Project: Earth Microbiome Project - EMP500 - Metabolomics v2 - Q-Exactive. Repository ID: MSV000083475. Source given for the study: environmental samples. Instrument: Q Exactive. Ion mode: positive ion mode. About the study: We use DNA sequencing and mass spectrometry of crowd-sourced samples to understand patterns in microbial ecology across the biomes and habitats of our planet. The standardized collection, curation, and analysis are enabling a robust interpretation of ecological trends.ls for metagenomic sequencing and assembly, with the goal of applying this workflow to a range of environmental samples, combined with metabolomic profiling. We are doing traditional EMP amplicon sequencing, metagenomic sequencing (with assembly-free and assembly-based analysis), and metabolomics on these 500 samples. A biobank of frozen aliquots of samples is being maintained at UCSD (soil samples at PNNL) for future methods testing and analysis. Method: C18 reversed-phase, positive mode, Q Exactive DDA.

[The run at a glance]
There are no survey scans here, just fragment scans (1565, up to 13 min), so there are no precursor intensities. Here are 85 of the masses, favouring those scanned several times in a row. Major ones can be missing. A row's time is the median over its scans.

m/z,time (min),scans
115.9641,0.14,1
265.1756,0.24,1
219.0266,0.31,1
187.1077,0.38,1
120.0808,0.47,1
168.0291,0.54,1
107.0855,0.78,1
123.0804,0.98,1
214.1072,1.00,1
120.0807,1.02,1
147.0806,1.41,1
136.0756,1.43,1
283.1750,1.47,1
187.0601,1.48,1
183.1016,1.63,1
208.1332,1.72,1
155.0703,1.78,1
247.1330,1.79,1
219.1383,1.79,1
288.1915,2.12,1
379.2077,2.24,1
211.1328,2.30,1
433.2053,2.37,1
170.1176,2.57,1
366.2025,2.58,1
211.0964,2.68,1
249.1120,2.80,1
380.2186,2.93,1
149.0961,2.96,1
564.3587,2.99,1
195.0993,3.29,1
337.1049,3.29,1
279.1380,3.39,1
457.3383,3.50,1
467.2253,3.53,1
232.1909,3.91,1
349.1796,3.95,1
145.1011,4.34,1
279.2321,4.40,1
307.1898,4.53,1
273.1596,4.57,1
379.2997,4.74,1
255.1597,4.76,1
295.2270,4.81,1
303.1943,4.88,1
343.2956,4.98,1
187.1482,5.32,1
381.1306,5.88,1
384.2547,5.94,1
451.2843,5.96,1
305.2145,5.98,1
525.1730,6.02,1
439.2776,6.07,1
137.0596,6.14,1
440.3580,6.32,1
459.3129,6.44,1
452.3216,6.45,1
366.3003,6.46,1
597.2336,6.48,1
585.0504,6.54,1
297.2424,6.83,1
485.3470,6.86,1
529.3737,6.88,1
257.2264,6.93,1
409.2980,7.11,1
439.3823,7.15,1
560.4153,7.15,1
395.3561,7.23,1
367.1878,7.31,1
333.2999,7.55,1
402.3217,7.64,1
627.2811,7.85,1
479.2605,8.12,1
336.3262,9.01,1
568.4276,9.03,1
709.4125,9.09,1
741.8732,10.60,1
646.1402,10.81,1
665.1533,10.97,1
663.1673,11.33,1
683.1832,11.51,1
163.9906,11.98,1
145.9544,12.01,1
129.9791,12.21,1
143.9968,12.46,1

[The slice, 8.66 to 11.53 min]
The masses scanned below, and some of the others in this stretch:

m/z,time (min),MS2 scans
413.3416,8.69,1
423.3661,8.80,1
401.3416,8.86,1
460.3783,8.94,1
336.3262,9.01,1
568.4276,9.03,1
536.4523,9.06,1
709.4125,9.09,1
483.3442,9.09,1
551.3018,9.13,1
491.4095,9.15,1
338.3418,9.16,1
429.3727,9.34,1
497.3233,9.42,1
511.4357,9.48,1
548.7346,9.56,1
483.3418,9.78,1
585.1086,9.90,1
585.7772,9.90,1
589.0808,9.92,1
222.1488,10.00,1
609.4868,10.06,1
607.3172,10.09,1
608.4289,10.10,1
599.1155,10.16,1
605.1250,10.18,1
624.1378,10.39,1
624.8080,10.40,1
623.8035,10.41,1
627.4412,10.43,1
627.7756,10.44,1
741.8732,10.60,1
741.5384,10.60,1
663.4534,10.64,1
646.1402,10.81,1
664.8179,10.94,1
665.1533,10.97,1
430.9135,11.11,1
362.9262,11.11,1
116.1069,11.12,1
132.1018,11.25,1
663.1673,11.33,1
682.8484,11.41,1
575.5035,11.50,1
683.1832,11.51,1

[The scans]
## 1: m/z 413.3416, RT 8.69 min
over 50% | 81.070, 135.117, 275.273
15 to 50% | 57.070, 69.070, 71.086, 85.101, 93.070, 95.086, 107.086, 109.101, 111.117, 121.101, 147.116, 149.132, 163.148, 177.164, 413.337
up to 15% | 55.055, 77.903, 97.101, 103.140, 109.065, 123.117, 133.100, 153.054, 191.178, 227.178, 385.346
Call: Ion formula C28H45O2+; adduct and structure open. (p = 0.96).
Assigned peaks: 55.055 = C4H7+; 57.070 = C4H9+; 69.070 = C5H9+; 71.086 = C5H11+; 81.070 = C6H9+; 85.101 = C6H13+; 93.070 = C7H9+; 95.086 = C7H11+; 97.101 = C7H13+; 107.086 = C8H11+; 109.065 = C7H9O+; 109.101 = C8H13+; 111.117 = C8H15+; 121.101 = C9H13+; 123.117 = C9H15+; 133.100 = C10H13+; 135.117 = C10H15+; 147.116 = C11H15+; 149.132 = C11H17+; 163.148 = C12H19+; 177.164 = C13H21+; 191.178 = C14H23+; 275.273 = C20H35+; 385.346 = C27H45O+ (loss of CO); 413.337 = C28H45O2+ precursor

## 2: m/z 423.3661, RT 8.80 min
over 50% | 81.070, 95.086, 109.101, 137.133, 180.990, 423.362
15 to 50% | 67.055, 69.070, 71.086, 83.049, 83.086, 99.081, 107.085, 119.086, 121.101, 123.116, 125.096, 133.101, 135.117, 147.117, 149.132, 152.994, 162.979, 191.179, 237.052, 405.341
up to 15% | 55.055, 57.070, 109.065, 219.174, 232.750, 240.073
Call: Fragments with one fitting formula: 149.132 C11H17+, 137.133 C10H17+, 135.117 C10H15+, 133.101 C10H13+, 125.096 C8H13O+, 123.116 C9H15+, 121.101 C9H13+, 119.086 C9H11+, 109.101 C8H13+, 109.065 C7H9O+, 107.085 C8H11+, 99.081 C6H11O+, 95.086 C7H11+, 83.086 C6H11+, 83.049 C5H7O+, 81.070 C6H9+, 71.086 C5H11+, 69.070 C5H9+, 67.055 C5H7+, 55.055 C4H7+.

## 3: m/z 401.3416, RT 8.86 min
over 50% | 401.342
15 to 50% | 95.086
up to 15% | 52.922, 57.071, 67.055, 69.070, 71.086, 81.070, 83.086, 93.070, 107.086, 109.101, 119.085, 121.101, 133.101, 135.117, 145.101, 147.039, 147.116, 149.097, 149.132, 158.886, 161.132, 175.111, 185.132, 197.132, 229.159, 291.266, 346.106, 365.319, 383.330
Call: Ion formula C27H45O2+; adduct and structure open. (p = 1.00). Class: Steroids and steroid derivatives.
Assigned peaks: 57.071 = C4H9+; 67.055 = C5H7+; 69.070 = C5H9+; 71.086 = C5H11+; 81.070 = C6H9+; 83.086 = C6H11+; 93.070 = C7H9+; 95.086 = C7H11+; 107.086 = C8H11+; 109.101 = C8H13+; 119.085 = C9H11+; 121.101 = C9H13+; 133.101 = C10H13+; 135.117 = C10H15+; 145.101 = C11H13+; 147.116 = C11H15+; 149.097 = C10H13O+; 149.132 = C11H17+; 161.132 = C12H17+; 175.111 = C12H15O+; 185.132 = C14H17+; 197.132 = C15H17+; 229.159 = C16H21O+; 383.330 = C27H43O+ (loss of H2O); 401.342 = C27H45O2+ precursor

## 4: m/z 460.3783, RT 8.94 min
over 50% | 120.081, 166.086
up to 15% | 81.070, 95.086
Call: [M+H]+ of C29H49NO3; probably Phe-C20:0, CCCCCCCCCCCCCCCCCCCC(=O)NC(Cc1ccccc1)C(=O)O or a near isomer. (p = 0.77). Class: Carboxylic acids and derivatives.
Assigned peaks: 81.070 = C6H9+; 95.086 = C7H11+; 120.081 = C8H10N+; 166.086 = C9H12NO2+
Possible structures for C29H49NO3 [M+H]+ (probability): Phe-C20:0, CCCCCCCCCCCCCCCCCCCC(=O)NC(Cc1ccccc1)C(=O)O 42%; something else 58%

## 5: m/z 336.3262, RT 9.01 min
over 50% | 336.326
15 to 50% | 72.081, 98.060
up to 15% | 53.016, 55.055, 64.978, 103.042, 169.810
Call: C22H42NO+; most likely C22H41NO as [M+H]+. No structure assigned. (p = 0.94). Class: Pyrrolidines.
Assigned peaks: 55.055 = C4H7+; 72.081 = C4H10N+; 98.060 = C5H8NO+; 336.326 = C22H42NO+ precursor

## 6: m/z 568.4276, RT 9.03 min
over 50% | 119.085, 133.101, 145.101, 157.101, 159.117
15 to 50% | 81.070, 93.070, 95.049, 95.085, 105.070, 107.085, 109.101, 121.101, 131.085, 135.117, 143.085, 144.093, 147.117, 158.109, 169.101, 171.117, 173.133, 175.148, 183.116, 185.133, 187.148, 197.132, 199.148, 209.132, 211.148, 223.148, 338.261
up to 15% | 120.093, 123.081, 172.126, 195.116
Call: Fragments with one fitting formula: 173.133 C13H17+, 171.117 C13H15+, 169.101 C13H13+, 159.117 C12H15+, 157.101 C12H13+, 147.117 C11H15+, 145.101 C11H13+, 143.085 C11H11+, 135.117 C10H15+, 133.101 C10H13+, 131.085 C10H11+, 123.081 C8H11O+, 121.101 C9H13+, 119.085 C9H11+, 109.101 C8H13+, 107.085 C8H11+, 105.070 C8H9+, 95.085 C7H11+, 95.049 C6H7O+, 93.070 C7H9+, 81.070 C6H9+. Tentative formulas, best first: C36H59NO2P+, score 0.17.

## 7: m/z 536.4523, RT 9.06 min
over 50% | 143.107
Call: Fragments with one fitting formula: 143.107 C8H15O2+. Tentative formulas, best first: C29H62NO7+, score 0.81.

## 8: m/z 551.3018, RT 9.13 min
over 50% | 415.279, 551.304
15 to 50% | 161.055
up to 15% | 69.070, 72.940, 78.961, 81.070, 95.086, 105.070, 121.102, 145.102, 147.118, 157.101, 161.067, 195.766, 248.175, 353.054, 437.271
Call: Fragments with one fitting formula: 157.101 C12H13+, 105.070 C8H9+, 95.086 C7H11+, 81.070 C6H9+, 69.070 C5H9+.

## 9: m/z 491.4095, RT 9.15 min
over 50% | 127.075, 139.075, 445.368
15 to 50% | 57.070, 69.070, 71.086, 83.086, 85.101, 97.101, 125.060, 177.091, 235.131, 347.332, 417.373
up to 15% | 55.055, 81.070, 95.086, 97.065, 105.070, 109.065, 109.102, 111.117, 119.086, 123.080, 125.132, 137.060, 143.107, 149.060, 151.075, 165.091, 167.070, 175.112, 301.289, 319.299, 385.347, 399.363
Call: Ion formula C31H55O4+; adduct and structure open. (p = 0.96).
Assigned peaks: 55.055 = C4H7+; 57.070 = C4H9+; 69.070 = C5H9+; 71.086 = C5H11+; 81.070 = C6H9+; 83.086 = C6H11+; 85.101 = C6H13+; 95.086 = C7H11+; 97.065 = C6H9O+; 97.101 = C7H13+; 105.070 = C8H9+; 109.065 = C7H9O+; 109.102 = C8H13+; 111.117 = C8H15+; 119.086 = C9H11+; 123.080 = C8H11O+; 125.060 = C7H9O2+; 125.132 = C9H17+; 127.075 = C7H11O2+; 137.060 = C8H9O2+; 139.075 = C8H11O2+; 143.107 = C8H15O2+; 149.060 = C9H9O2+; 151.075 = C9H11O2+; 165.091 = C10H13O2+; 167.070 = C9H11O3+; 175.112 = C12H15O+; 177.091 = C11H13O2+; 301.289 = C22H37+; 319.299 = C22H39O+; 385.347 = C27H45O+; 399.363 = C28H47O+ (loss of C3H8O3); 417.373 = C28H49O2+ (loss of C3H6O2); 445.368 = C29H49O3+ (loss of C2H6O)

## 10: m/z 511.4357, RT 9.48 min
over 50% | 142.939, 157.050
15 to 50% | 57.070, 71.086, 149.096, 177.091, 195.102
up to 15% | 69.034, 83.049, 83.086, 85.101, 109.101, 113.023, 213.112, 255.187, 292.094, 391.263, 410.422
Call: Fragments with one fitting formula: 157.050 C7H9O4+, 149.096 C10H13O+, 113.023 C5H5O3+, 109.101 C8H13+, 85.101 C6H13+, 83.086 C6H11+, 83.049 C5H7O+, 71.086 C5H11+, 57.070 C4H9+.

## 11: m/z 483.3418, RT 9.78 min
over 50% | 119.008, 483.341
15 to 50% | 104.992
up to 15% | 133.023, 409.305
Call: Tentative formulas, best first: C28H52O2PS+, score 0.13.

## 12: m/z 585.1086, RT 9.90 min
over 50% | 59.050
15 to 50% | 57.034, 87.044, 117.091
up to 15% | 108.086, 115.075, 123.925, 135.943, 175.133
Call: Formula only (level 4): C24H24O17, [M+H]+.
Assigned peaks: 57.034 = C3H5O+; 59.050 = C3H7O+; 87.044 = C4H7O2+; 115.075 = C6H11O2+; 117.091 = C6H13O2+

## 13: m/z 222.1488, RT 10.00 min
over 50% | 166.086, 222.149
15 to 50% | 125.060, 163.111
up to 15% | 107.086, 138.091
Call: Ion formula C13H20NO2+; adduct and structure open. (p = 0.99).
Assigned peaks: 107.086 = C8H11+; 125.060 = C7H9O2+ (loss of C6H11N); 138.091 = C8H12NO+ (loss of C5H8O); 163.111 = C11H15O+ (loss of C2H5NO); 166.086 = C9H12NO2+ (loss of C4H8); 222.149 = C13H20NO2+ precursor

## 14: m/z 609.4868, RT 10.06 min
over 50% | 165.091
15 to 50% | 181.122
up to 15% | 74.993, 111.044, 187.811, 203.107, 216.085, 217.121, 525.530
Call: Ion formula C40H65O4+; adduct and structure open. (p = 0.92).
Assigned peaks: 111.044 = C6H7O2+; 165.091 = C10H13O2+; 181.122 = C11H17O2+; 203.107 = C13H15O2+

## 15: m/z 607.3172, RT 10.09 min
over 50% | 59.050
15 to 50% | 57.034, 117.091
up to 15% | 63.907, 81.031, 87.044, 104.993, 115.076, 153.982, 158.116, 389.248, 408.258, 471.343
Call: Fragments with one fitting formula: 117.091 C6H13O2+, 115.076 C6H11O2+, 87.044 C4H7O2+, 59.050 C3H7O+.

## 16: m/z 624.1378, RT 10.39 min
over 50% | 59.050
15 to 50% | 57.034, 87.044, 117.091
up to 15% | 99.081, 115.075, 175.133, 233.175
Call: Level 4: C27H30NO14S+.
Assigned peaks: 57.034 = C3H5O+; 59.050 = C3H7O+; 87.044 = C4H7O2+; 99.081 = C6H11O+; 115.075 = C6H11O2+; 117.091 = C6H13O2+; 175.133 = C9H19O3+

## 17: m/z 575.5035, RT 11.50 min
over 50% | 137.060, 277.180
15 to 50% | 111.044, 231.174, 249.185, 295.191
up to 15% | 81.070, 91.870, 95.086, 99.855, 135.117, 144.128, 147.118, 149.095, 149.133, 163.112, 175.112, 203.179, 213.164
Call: Best ion formula, uncertain: C37H67O4+. (p = 0.75).
Assigned peaks: 81.070 = C6H9+; 95.086 = C7H11+; 111.044 = C6H7O2+; 135.117 = C10H15+; 137.060 = C8H9O2+; 147.118 = C11H15+; 149.095 = C10H13O+; 149.133 = C11H17+; 163.112 = C11H15O+; 175.112 = C12H15O+; 203.179 = C15H23+; 213.164 = C16H21+; 231.174 = C16H23O+; 249.185 = C16H25O2+; 277.180 = C17H25O3+; 295.191 = C17H27O4+

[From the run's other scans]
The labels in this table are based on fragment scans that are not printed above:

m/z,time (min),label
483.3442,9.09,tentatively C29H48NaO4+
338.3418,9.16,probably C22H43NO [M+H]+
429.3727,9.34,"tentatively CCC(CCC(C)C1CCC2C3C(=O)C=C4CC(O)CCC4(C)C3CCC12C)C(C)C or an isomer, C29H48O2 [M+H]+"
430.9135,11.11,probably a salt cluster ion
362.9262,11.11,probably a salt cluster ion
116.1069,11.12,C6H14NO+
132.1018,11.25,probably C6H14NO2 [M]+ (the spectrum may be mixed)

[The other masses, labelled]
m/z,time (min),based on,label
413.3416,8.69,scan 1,C28H45O2+
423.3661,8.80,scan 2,no label
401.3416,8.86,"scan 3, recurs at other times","C27H45O2+ (perhaps background, or a peak's tail)"
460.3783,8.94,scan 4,"likely Phe-C20:0 or an isomer, C29H49NO3 [M+H]+"
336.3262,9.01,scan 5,probably C22H41NO [M+H]+
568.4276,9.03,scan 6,no label
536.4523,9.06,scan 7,no label
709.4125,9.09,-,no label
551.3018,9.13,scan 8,no label
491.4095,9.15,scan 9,C31H55O4+
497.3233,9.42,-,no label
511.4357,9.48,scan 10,no label
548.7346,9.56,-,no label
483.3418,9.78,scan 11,no label
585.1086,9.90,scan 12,probably C24H24O17 [M+H]+
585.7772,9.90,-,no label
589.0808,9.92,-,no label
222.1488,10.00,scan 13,C13H20NO2+
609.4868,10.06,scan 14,C40H65O4+
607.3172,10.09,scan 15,no label
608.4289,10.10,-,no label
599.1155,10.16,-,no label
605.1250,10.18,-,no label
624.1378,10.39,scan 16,C27H30NO14S+
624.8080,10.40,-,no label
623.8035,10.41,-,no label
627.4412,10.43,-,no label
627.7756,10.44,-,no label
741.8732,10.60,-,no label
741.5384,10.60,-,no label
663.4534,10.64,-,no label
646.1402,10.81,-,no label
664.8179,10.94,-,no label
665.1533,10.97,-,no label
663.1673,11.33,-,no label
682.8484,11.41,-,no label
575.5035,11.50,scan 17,tentatively C37H67O4+
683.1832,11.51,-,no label